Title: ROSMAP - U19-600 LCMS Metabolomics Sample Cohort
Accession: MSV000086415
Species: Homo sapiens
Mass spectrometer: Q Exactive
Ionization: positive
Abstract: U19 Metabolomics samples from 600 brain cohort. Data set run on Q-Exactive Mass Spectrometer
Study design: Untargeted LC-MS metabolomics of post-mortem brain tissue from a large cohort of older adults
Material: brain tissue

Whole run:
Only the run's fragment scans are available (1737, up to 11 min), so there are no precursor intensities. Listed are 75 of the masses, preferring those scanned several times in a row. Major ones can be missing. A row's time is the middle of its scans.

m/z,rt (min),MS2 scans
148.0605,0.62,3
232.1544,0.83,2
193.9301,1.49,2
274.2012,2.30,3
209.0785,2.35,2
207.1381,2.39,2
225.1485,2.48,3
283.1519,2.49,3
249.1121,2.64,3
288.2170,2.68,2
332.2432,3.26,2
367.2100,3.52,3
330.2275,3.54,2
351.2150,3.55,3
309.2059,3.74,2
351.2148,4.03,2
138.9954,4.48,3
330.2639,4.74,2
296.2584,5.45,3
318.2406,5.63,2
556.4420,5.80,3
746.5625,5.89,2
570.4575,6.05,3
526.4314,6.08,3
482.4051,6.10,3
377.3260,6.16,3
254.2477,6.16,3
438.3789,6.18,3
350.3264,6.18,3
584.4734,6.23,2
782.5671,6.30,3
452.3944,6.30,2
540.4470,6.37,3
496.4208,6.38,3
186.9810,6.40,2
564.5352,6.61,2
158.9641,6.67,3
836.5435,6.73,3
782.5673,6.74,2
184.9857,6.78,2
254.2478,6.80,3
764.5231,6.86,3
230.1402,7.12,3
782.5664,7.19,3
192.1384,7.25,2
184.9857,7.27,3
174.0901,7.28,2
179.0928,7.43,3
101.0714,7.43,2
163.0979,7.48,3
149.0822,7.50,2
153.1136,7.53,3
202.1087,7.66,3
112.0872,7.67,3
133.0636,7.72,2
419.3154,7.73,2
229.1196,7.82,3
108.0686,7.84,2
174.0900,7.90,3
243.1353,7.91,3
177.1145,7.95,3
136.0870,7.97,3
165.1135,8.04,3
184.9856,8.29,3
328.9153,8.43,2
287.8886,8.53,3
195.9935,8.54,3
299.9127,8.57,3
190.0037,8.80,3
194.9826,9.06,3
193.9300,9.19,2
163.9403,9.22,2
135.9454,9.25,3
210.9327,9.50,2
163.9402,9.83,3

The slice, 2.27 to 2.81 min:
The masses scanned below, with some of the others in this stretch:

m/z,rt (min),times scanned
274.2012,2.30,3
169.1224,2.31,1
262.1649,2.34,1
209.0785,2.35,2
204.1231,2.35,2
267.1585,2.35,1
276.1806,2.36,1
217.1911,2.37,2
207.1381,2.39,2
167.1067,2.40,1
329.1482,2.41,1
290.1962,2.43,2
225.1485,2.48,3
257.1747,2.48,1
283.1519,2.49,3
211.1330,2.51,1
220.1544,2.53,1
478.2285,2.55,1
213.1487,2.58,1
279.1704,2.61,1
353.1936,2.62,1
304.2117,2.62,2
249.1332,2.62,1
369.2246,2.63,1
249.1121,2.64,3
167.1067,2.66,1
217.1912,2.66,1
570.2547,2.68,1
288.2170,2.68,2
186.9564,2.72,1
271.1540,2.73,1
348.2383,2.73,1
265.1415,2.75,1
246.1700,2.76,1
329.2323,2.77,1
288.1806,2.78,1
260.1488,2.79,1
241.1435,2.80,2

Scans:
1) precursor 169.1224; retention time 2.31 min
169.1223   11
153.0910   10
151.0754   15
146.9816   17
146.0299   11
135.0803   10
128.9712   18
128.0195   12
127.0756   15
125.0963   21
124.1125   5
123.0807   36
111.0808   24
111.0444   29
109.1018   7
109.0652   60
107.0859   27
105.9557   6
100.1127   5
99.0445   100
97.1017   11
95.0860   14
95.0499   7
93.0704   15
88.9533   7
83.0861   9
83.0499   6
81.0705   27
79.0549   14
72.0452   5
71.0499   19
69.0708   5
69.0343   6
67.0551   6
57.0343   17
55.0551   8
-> Likely formula C10H16O2 ([M+H]+, ion C10H17O2+). Estimated probability 0.92.
Peak formulas, by exact mass:
  169.1223 C10H17O2+ (precursor)
  153.0910 C9H13O2+ (CH4 lost)
  135.0803 C9H11O+
  127.0756 C7H11O2+ (C3H6 lost)
  125.0963 C8H13O+ (C2H4O lost)
  123.0807 C8H11O+ (C2H6O lost)
  111.0808 C7H11O+ (C3H6O lost)
  111.0444 C6H7O2+ (C4H10 lost)
  109.1018 C8H13+ (C2H4O2 lost)
  109.0652 C7H9O+ (C3H8O lost)
  107.0859 C8H11+ (C2H6O2 lost)
  99.0445 C5H7O2+ (C5H10 lost)
  97.1017 C7H13+ (C3H4O2 lost)
  95.0860 C7H11+ (C3H6O2 lost)
  95.0499 C6H7O+ (C4H10O lost)
  93.0704 C7H9+ (C3H8O2 lost)
  83.0861 C6H11+ (C4H6O2 lost)
  83.0499 C5H7O+ (C5H10O lost)
  81.0705 C6H9+ (C4H8O2 lost)
  79.0549 C6H7+ (C4H10O2 lost)
  71.0499 C4H7O+ (C6H10O lost)
  69.0708 C5H9+ (C5H8O2 lost)
  69.0343 C4H5O+ (C6H12O lost)
  67.0551 C5H7+ (C5H10O2 lost)
  57.0343 C3H5O+ (C7H12O lost)
  55.0551 C4H7+ (C6H10O2 lost)

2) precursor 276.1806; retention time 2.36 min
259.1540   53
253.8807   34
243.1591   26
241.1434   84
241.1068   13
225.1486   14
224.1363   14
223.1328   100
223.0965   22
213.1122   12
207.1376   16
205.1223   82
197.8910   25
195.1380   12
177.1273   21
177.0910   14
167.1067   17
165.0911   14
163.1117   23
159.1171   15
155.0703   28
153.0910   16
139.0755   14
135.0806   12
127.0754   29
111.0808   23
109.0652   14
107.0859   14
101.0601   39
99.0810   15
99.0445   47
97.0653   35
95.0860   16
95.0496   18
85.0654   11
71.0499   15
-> Likely formula C13H22O5 ([M+NH4]+, ion C13H26NO5+). Estimated probability 0.95.
Peak formulas, by exact mass:
  259.1540 C13H23O5+ (NH3 lost)
  241.1434 C13H21O4+ (H2O + NH3 lost)
  223.1328 C13H19O3+ (2 H2O + NH3 lost)
  213.1122 C11H17O4+
  205.1223 C13H17O2+
  195.1380 C12H19O2+
  177.1273 C12H17O+
  177.0910 C11H13O2+
  167.1067 C10H15O2+
  165.0911 C10H13O2+
  163.1117 C11H15O+
  159.1171 C12H15+
  139.0755 C8H11O2+
  135.0806 C9H11O+
  127.0754 C7H11O2+ (C6H15NO3 lost)
  111.0808 C7H11O+ (C6H15NO4 lost)
  109.0652 C7H9O+
  107.0859 C8H11+
  101.0601 C5H9O2+ (C8H17NO3 lost)
  99.0810 C6H11O+ (C7H15NO4 lost)
  99.0445 C5H7O2+ (C8H19NO3 lost)
  97.0653 C6H9O+ (C7H17NO4 lost)
  95.0860 C7H11+ (C6H15NO5 lost)
  95.0496 C6H7O+
  85.0654 C5H9O+ (C8H17NO4 lost)
  71.0499 C4H7O+

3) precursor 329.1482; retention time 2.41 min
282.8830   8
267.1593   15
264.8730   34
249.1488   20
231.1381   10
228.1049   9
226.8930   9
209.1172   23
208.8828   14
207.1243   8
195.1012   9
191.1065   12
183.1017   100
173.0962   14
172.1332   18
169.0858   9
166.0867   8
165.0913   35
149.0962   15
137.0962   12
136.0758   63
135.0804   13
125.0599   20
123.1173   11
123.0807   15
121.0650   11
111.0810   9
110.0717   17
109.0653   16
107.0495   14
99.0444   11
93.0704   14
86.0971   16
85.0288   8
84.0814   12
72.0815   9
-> By mass alone: 173.0962 C12H13O+, 166.0867 C9H12NO2+, 149.0962 C10H13O+, 137.0962 C9H13O+, 136.0758 C8H10NO+, 135.0804 C9H11O+, 125.0599 C7H9O2+, 123.1173 C9H15+, 123.0807 C8H11O+, 121.0650 C8H9O+, 111.0810 C7H11O+, 110.0717 C5H8N3+, 109.0653 C7H9O+, 107.0495 C7H7O+, 99.0444 C5H7O2+, 93.0704 C7H9+, 86.0971 C5H12N+, 85.0288 C4H5O2+, 84.0814 C5H10N+. Commonly read as 136.0758 (tyrosine immonium), 110.0717 (histidine immonium), 86.0971 (leucine or isoleucine immonium), though other structures fit.

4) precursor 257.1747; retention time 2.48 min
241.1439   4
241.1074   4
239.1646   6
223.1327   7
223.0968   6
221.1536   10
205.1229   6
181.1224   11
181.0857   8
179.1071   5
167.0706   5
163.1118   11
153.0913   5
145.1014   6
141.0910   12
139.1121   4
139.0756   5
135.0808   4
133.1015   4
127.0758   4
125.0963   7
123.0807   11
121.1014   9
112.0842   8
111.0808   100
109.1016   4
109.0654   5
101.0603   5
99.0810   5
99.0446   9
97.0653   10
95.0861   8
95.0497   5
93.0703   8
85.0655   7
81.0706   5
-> Ion formula C14H25O4+; adduct and structure open. Estimated probability 0.99.
Peak formulas, by exact mass:
  241.1439 C13H21O4+ (CH4 lost)
  239.1646 C14H23O3+ (H2O lost)
  223.1327 C13H19O3+
  221.1536 C14H21O2+ (2 H2O lost)
  205.1229 C13H17O2+
  181.1224 C11H17O2+ (C3H8O2 lost)
  179.1071 C11H15O2+
  163.1118 C11H15O+
  153.0913 C9H13O2+ (C5H12O2 lost)
  145.1014 C11H13+
  141.0910 C8H13O2+ (C6H12O2 lost)
  139.1121 C9H15O+ (C5H10O3 lost)
  139.0756 C8H11O2+ (C6H14O2 lost)
  135.0808 C9H11O+
  127.0758 C7H11O2+ (C7H14O2 lost)
  125.0963 C8H13O+ (C6H12O3 lost)
  123.0807 C8H11O+ (C6H14O3 lost)
  121.1014 C9H13+ (C5H12O4 lost)
  111.0808 C7H11O+ (C7H14O3 lost)
  109.1016 C8H13+ (C6H12O4 lost)
  109.0654 C7H9O+ (C7H16O3 lost)
  101.0603 C5H9O2+ (C9H16O2 lost)
  99.0810 C6H11O+ (C8H14O3 lost)
  99.0446 C5H7O2+ (C9H18O2 lost)
  97.0653 C6H9O+ (C8H16O3 lost)
  95.0861 C7H11+ (C7H14O4 lost)
  95.0497 C6H7O+ (C8H18O3 lost)
  93.0703 C7H9+ (C7H16O4 lost)
  85.0655 C5H9O+ (C9H16O3 lost)
  81.0706 C6H9+ (C8H16O4 lost)

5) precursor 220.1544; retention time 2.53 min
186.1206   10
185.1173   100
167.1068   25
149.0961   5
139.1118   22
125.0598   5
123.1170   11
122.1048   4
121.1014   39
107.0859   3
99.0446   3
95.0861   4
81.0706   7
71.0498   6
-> Likely formula C10H18O4 ([M+NH4]+, ion C10H22NO4+). Estimated probability 0.96.
Peak formulas, by exact mass:
  185.1173 C10H17O3+ (H2O + NH3 lost)
  167.1068 C10H15O2+ (2 H2O + NH3 lost)
  149.0961 C10H13O+
  139.1118 C9H15O+
  125.0598 C7H9O2+
  123.1170 C9H15+
  121.1014 C9H13+
  81.0706 C6H9+
  71.0498 C4H7O+ (C6H15NO3 lost)

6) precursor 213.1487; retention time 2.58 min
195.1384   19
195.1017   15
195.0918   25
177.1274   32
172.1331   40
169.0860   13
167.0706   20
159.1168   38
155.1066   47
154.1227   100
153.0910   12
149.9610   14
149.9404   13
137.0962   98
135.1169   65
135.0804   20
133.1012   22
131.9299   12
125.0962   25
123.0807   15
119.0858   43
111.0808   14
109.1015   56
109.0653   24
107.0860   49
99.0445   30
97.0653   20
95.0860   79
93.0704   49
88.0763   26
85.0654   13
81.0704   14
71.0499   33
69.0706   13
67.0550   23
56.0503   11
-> Likely formula C12H20O3 ([M+H]+, ion C12H21O3+). Estimated probability 0.91.
Peak formulas, by exact mass:
  195.1384 C12H19O2+ (H2O lost)
  177.1274 C12H17O+ (2 H2O lost)
  169.0860 C9H13O3+ (C3H8 lost)
  159.1168 C12H15+ (3 H2O lost)
  155.1066 C9H15O2+ (C3H6O lost)
  153.0910 C9H13O2+ (C3H8O lost)
  137.0962 C9H13O+ (C3H8O2 lost)
  135.1169 C10H15+ (C2H6O3 lost)
  135.0804 C9H11O+
  133.1012 C10H13+
  125.0962 C8H13O+ (C4H8O2 lost)
  123.0807 C8H11O+ (C4H10O2 lost)
  119.0858 C9H11+
  111.0808 C7H11O+ (C5H10O2 lost)
  109.1015 C8H13+ (C4H8O3 lost)
  109.0653 C7H9O+ (C5H12O2 lost)
  107.0860 C8H11+ (C4H10O3 lost)
  99.0445 C5H7O2+ (C7H14O lost)
  97.0653 C6H9O+ (C6H12O2 lost)
  95.0860 C7H11+ (C5H10O3 lost)
  93.0704 C7H9+ (C5H12O3 lost)
  85.0654 C5H9O+ (C7H12O2 lost)
  81.0704 C6H9+ (C6H12O3 lost)
  71.0499 C4H7O+ (C8H14O2 lost)
  69.0706 C5H9+ (C7H12O3 lost)
  67.0550 C5H7+ (C7H14O3 lost)

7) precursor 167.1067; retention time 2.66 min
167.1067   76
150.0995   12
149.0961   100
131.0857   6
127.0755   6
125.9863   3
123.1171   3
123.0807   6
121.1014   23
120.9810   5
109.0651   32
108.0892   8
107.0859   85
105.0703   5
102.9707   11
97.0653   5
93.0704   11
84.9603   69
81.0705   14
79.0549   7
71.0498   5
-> Ion formula C10H15O2+; adduct and structure open. Possibly formed in the source. Estimated probability 1.00.
Peak formulas, by exact mass:
  167.1067 C10H15O2+ (precursor)
  149.0961 C10H13O+ (H2O lost)
  131.0857 C10H11+ (2 H2O lost)
  127.0755 C7H11O2+ (C3H4 lost)
  123.0807 C8H11O+ (C2H4O lost)
  121.1014 C9H13+ (CH2O2 lost)
  109.0651 C7H9O+ (C3H6O lost)
  107.0859 C8H11+ (C2H4O2 lost)
  105.0703 C8H9+ (C2H6O2 lost)
  97.0653 C6H9O+ (C4H6O lost)
  93.0704 C7H9+ (C3H6O2 lost)
  81.0705 C6H9+ (C4H6O2 lost)
  79.0549 C6H7+ (C4H8O2 lost)
  71.0498 C4H7O+ (C6H8O lost)

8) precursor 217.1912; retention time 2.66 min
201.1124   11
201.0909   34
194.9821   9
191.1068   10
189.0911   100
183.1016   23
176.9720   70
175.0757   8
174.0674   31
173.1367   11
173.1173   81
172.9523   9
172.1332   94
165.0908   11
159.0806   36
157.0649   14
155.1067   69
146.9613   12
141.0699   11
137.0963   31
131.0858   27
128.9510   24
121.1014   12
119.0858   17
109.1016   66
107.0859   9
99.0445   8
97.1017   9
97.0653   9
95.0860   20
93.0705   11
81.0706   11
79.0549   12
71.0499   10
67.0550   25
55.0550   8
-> Ion formula probably C11H25N2O2+. This ion alone may not settle the call. Much of the strong signal is not assigned to this ion.

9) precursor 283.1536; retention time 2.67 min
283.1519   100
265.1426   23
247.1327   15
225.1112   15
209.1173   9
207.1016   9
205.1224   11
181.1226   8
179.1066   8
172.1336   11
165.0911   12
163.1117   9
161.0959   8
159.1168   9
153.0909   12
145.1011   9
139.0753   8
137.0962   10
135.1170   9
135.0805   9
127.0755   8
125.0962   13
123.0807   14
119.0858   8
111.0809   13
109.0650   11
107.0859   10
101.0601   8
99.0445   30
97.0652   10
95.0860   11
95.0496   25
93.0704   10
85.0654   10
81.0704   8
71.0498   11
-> Losses from the precursor: H2O to 265.1426, 2 H2O to 247.1327, C6H10O4 to 137.0962. By mass alone: 172.1336 C9H18NO2+, 159.1168 C12H15+, 137.0962 C9H13O+, 135.1170 C10H15+, 135.0805 C9H11O+, 127.0755 C7H11O2+, 125.0962 C8H13O+, 123.0807 C8H11O+, 119.0858 C9H11+, 111.0809 C7H11O+, 109.0650 C7H9O+, 107.0859 C8H11+, 101.0601 C5H9O2+, 99.0445 C5H7O2+, 97.0652 C6H9O+, 95.0860 C7H11+, 95.0496 C6H7O+, 93.0704 C7H9+, 85.0654 C5H9O+, 81.0704 C6H9+, 71.0498 C4H7O+.

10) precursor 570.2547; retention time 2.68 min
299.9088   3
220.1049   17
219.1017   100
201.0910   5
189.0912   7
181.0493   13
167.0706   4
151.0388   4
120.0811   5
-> Tentatively 5'-Methoxyisolariciresinol 3alpha-O-beta-glucopyranoside, COc1cc2c(cc1O)C(c1cc(OC)c(O)c(OC)c1)C(COC1OC(CO)C(O)C(O)C1O)C(CO)C2 or a related isomer (C27H36O12, [M+NH4]+). Estimated probability 0.53. Class: Lignan glycosides.
Peak formulas, by exact mass:
  219.1017 C13H15O3+
  201.0910 C13H13O2+
  189.0912 C12H13O2+
  181.0493 C9H9O4+
  167.0706 C9H11O3+
  151.0388 C8H7O3+
Candidates for C27H36O12 [M+NH4]+, with the chance of each:
  5'-Methoxyisolariciresinol 3alpha-O-beta-glucopyranoside, COc1cc2c(cc1O)C(c1cc(OC)c(O)c(OC)c1)C(COC1OC(CO)C(O)C(O)C1O)C(CO)C2, p=17%
  Lyoniside, COc1cc(C2c3c(cc(OC)c(O)c3OC)CC(CO)C2COC2OCC(O)C(O)C2O)cc(OC)c1O, p=13%
  none of these, p=70%

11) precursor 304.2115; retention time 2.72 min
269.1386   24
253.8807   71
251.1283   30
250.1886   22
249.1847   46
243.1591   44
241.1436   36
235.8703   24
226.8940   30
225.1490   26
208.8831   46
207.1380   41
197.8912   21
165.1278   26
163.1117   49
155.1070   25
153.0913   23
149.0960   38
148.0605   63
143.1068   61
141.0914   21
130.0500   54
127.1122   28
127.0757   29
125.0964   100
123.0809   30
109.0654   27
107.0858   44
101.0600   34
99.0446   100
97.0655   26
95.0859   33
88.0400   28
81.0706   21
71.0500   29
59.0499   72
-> Ion formula probably C15H30NO5+. Estimated probability 0.63.
Peak formulas, by exact mass:
  243.1591 C13H23O4+ (C2H7NO lost)
  241.1436 C13H21O4+
  225.1490 C13H21O3+
  207.1380 C13H19O2+
  165.1278 C11H17O+
  163.1117 C11H15O+
  155.1070 C9H15O2+ (C6H15NO3 lost)
  153.0913 C9H13O2+
  149.0960 C10H13O+
  143.1068 C8H15O2+ (C7H15NO3 lost)
  141.0914 C8H13O2+ (C7H17NO3 lost)
  127.1122 C8H15O+ (C7H15NO4 lost)
  127.0757 C7H11O2+ (C8H19NO3 lost)
  125.0964 C8H13O+ (C7H17NO4 lost)
  123.0809 C8H11O+
  109.0654 C7H9O+
  107.0858 C8H11+
  101.0600 C5H9O2+
  99.0446 C5H7O2+
  97.0655 C6H9O+
  95.0859 C7H11+
  81.0706 C6H9+
  71.0500 C4H7O+
  59.0499 C3H7O+

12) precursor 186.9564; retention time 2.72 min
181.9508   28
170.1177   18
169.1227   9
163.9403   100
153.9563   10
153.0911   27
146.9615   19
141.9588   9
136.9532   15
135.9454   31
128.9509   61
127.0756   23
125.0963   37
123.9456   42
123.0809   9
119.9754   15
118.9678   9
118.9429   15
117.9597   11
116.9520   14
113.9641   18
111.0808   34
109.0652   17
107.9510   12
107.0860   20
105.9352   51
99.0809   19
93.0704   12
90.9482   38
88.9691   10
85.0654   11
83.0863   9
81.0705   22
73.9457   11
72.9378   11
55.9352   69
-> Reads as inorganic or metal-containing ion. Estimated probability 0.80.

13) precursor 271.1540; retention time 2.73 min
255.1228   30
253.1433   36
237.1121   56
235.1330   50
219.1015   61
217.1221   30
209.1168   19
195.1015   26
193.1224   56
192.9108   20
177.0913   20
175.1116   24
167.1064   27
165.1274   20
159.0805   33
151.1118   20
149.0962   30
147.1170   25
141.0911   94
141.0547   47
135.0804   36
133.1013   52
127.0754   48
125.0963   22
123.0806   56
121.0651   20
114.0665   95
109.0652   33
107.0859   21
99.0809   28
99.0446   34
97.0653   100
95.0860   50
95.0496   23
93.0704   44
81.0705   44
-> Ion formula C14H23O5+; adduct and structure open. Estimated probability 0.91.
Peak formulas, by exact mass:
  255.1228 C13H19O5+ (CH4 lost)
  253.1433 C14H21O4+ (H2O lost)
  237.1121 C13H17O4+
  235.1330 C14H19O3+ (2 H2O lost)
  219.1015 C13H15O3+
  217.1221 C14H17O2+ (3 H2O lost)
  195.1015 C11H15O3+ (C3H8O2 lost)
  193.1224 C12H17O2+ (C2H6O3 lost)
  177.0913 C11H13O2+
  175.1116 C12H15O+
  167.1064 C10H15O2+ (C4H8O3 lost)
  165.1274 C11H17O+ (C3H6O4 lost)
  159.0805 C11H11O+
  151.1118 C10H15O+ (C4H8O4 lost)
  149.0962 C10H13O+ (C4H10O4 lost)
  147.1170 C11H15+ (C3H8O5 lost)
  141.0911 C8H13O2+ (C6H10O3 lost)
  141.0547 C7H9O3+ (C7H14O2 lost)
  135.0804 C9H11O+ (C5H12O4 lost)
  133.1013 C10H13+ (C4H10O5 lost)
  127.0754 C7H11O2+ (C7H12O3 lost)
  125.0963 C8H13O+ (C6H10O4 lost)
  123.0806 C8H11O+ (C6H12O4 lost)
  121.0651 C8H9O+ (C6H14O4 lost)
  109.0652 C7H9O+ (C7H14O4 lost)
  107.0859 C8H11+ (C6H12O5 lost)
  99.0809 C6H11O+ (C8H12O4 lost)
  99.0446 C5H7O2+ (C9H16O3 lost)
  97.0653 C6H9O+ (C8H14O4 lost)
  95.0860 C7H11+ (C7H12O5 lost)
  95.0496 C6H7O+ (C8H16O4 lost)
  93.0704 C7H9+ (C7H14O5 lost)
  81.0705 C6H9+ (C8H14O5 lost)

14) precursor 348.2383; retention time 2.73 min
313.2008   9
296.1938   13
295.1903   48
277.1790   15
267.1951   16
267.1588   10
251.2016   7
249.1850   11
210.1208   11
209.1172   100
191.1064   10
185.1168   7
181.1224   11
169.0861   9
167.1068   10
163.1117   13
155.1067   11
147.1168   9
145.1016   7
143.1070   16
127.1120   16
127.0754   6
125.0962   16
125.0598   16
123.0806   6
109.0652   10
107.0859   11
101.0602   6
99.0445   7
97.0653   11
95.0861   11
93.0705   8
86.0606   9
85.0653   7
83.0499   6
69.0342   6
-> Likely formula C17H30O6 ([M+NH4]+, ion C17H34NO6+). Estimated probability 0.81.
Peak formulas, by exact mass:
  295.1903 C17H27O4+ (2 H2O + NH3 lost)
  251.2016 C16H27O2+
  249.1850 C16H25O2+
  191.1064 C12H15O2+
  185.1168 C10H17O3+ (C7H17NO3 lost)
  181.1224 C11H17O2+
  169.0861 C9H13O3+
  167.1068 C10H15O2+
  163.1117 C11H15O+
  155.1067 C9H15O2+ (C8H19NO4 lost)
  147.1168 C11H15+
  145.1016 C11H13+
  143.1070 C8H15O2+
  127.1120 C8H15O+
  127.0754 C7H11O2+
  125.0962 C8H13O+
  125.0598 C7H9O2+
  123.0806 C8H11O+
  109.0652 C7H9O+
  107.0859 C8H11+
  101.0602 C5H9O2+
  99.0445 C5H7O2+
  97.0653 C6H9O+
  95.0861 C7H11+
  93.0705 C7H9+
  85.0653 C5H9O+
  83.0499 C5H7O+
  69.0342 C4H5O+

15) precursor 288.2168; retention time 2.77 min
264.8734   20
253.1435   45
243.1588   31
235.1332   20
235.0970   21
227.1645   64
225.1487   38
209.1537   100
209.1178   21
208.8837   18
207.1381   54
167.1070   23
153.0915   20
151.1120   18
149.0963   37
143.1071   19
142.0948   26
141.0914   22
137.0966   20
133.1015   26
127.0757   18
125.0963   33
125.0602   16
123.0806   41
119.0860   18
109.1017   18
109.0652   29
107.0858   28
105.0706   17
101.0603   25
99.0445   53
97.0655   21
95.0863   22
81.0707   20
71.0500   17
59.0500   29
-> Ion formula probably C15H30NO4+. Estimated probability 0.81.
Peak formulas, by exact mass:
  243.1588 C13H23O4+ (C2H7N lost)
  227.1645 C13H23O3+ (C2H7NO lost)
  225.1487 C13H21O3+
  209.1537 C13H21O2+
  207.1381 C13H19O2+
  153.0915 C9H13O2+
  151.1120 C10H15O+
  149.0963 C10H13O+
  143.1071 C8H15O2+ (C7H15NO2 lost)
  141.0914 C8H13O2+ (C7H17NO2 lost)
  137.0966 C9H13O+
  133.1015 C10H13+
  127.0757 C7H11O2+ (C8H19NO2 lost)
  125.0963 C8H13O+ (C7H17NO3 lost)
  125.0602 C7H9O2+
  123.0806 C8H11O+
  119.0860 C9H11+
  109.1017 C8H13+ (C7H17NO4 lost)
  109.0652 C7H9O+
  107.0858 C8H11+
  105.0706 C8H9+
  101.0603 C5H9O2+ (C10H21NO2 lost)
  99.0445 C5H7O2+ (C10H23NO2 lost)
  97.0655 C6H9O+ (C9H21NO3 lost)
  95.0863 C7H11+ (C8H19NO4 lost)
  81.0707 C6H9+
  71.0500 C4H7O+
  59.0500 C3H7O+

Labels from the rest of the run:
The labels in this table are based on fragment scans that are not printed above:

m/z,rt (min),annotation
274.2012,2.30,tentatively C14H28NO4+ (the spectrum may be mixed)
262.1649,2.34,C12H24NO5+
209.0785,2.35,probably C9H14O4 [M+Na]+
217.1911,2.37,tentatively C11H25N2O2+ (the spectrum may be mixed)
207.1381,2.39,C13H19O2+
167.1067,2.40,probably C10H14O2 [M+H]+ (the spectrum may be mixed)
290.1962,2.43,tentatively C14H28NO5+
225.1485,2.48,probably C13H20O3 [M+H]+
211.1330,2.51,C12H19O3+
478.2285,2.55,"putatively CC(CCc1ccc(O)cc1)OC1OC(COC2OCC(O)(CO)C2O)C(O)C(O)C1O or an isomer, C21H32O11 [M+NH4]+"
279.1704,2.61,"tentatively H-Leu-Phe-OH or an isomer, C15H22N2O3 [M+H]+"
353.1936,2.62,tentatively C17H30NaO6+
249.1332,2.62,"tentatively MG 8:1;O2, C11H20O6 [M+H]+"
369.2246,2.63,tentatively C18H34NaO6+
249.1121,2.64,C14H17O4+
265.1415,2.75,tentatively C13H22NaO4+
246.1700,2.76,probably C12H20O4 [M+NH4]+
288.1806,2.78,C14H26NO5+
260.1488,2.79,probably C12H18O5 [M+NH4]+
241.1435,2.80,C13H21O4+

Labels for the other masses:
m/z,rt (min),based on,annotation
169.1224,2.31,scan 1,probably C10H16O2 [M+H]+
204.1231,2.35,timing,probably [M+NH4]+ of the molecule that gives 209.0785 (C9H14O4)
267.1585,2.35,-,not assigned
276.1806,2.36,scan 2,probably C13H22O5 [M+NH4]+
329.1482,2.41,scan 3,not assigned
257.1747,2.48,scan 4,C14H25O4+
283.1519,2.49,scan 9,not assigned
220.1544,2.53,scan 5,probably C10H18O4 [M+NH4]+
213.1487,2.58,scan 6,probably C12H20O3 [M+H]+
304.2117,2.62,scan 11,tentatively C15H30NO5+
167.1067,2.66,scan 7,C10H15O2+
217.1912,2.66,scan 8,tentatively C11H25N2O2+ (the spectrum may be mixed)
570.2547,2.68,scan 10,"tentatively 5'-Methoxyisolariciresinol 3alpha-O-beta-glucopyranoside or an isomer, C27H36O12 [M+NH4]+"
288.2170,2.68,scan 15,tentatively C15H30NO4+
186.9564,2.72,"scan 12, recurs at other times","probably an inorganic or metal-containing ion (perhaps background, or a peak's tail)"
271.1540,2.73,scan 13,C14H23O5+
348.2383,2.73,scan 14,probably C17H30O6 [M+NH4]+
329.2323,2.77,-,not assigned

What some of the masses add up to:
- At 2.35 min, 2 masses probably come from one molecule, C9H14O4: 209.0785 [M+Na]+ and 204.1231 [M+NH4]+.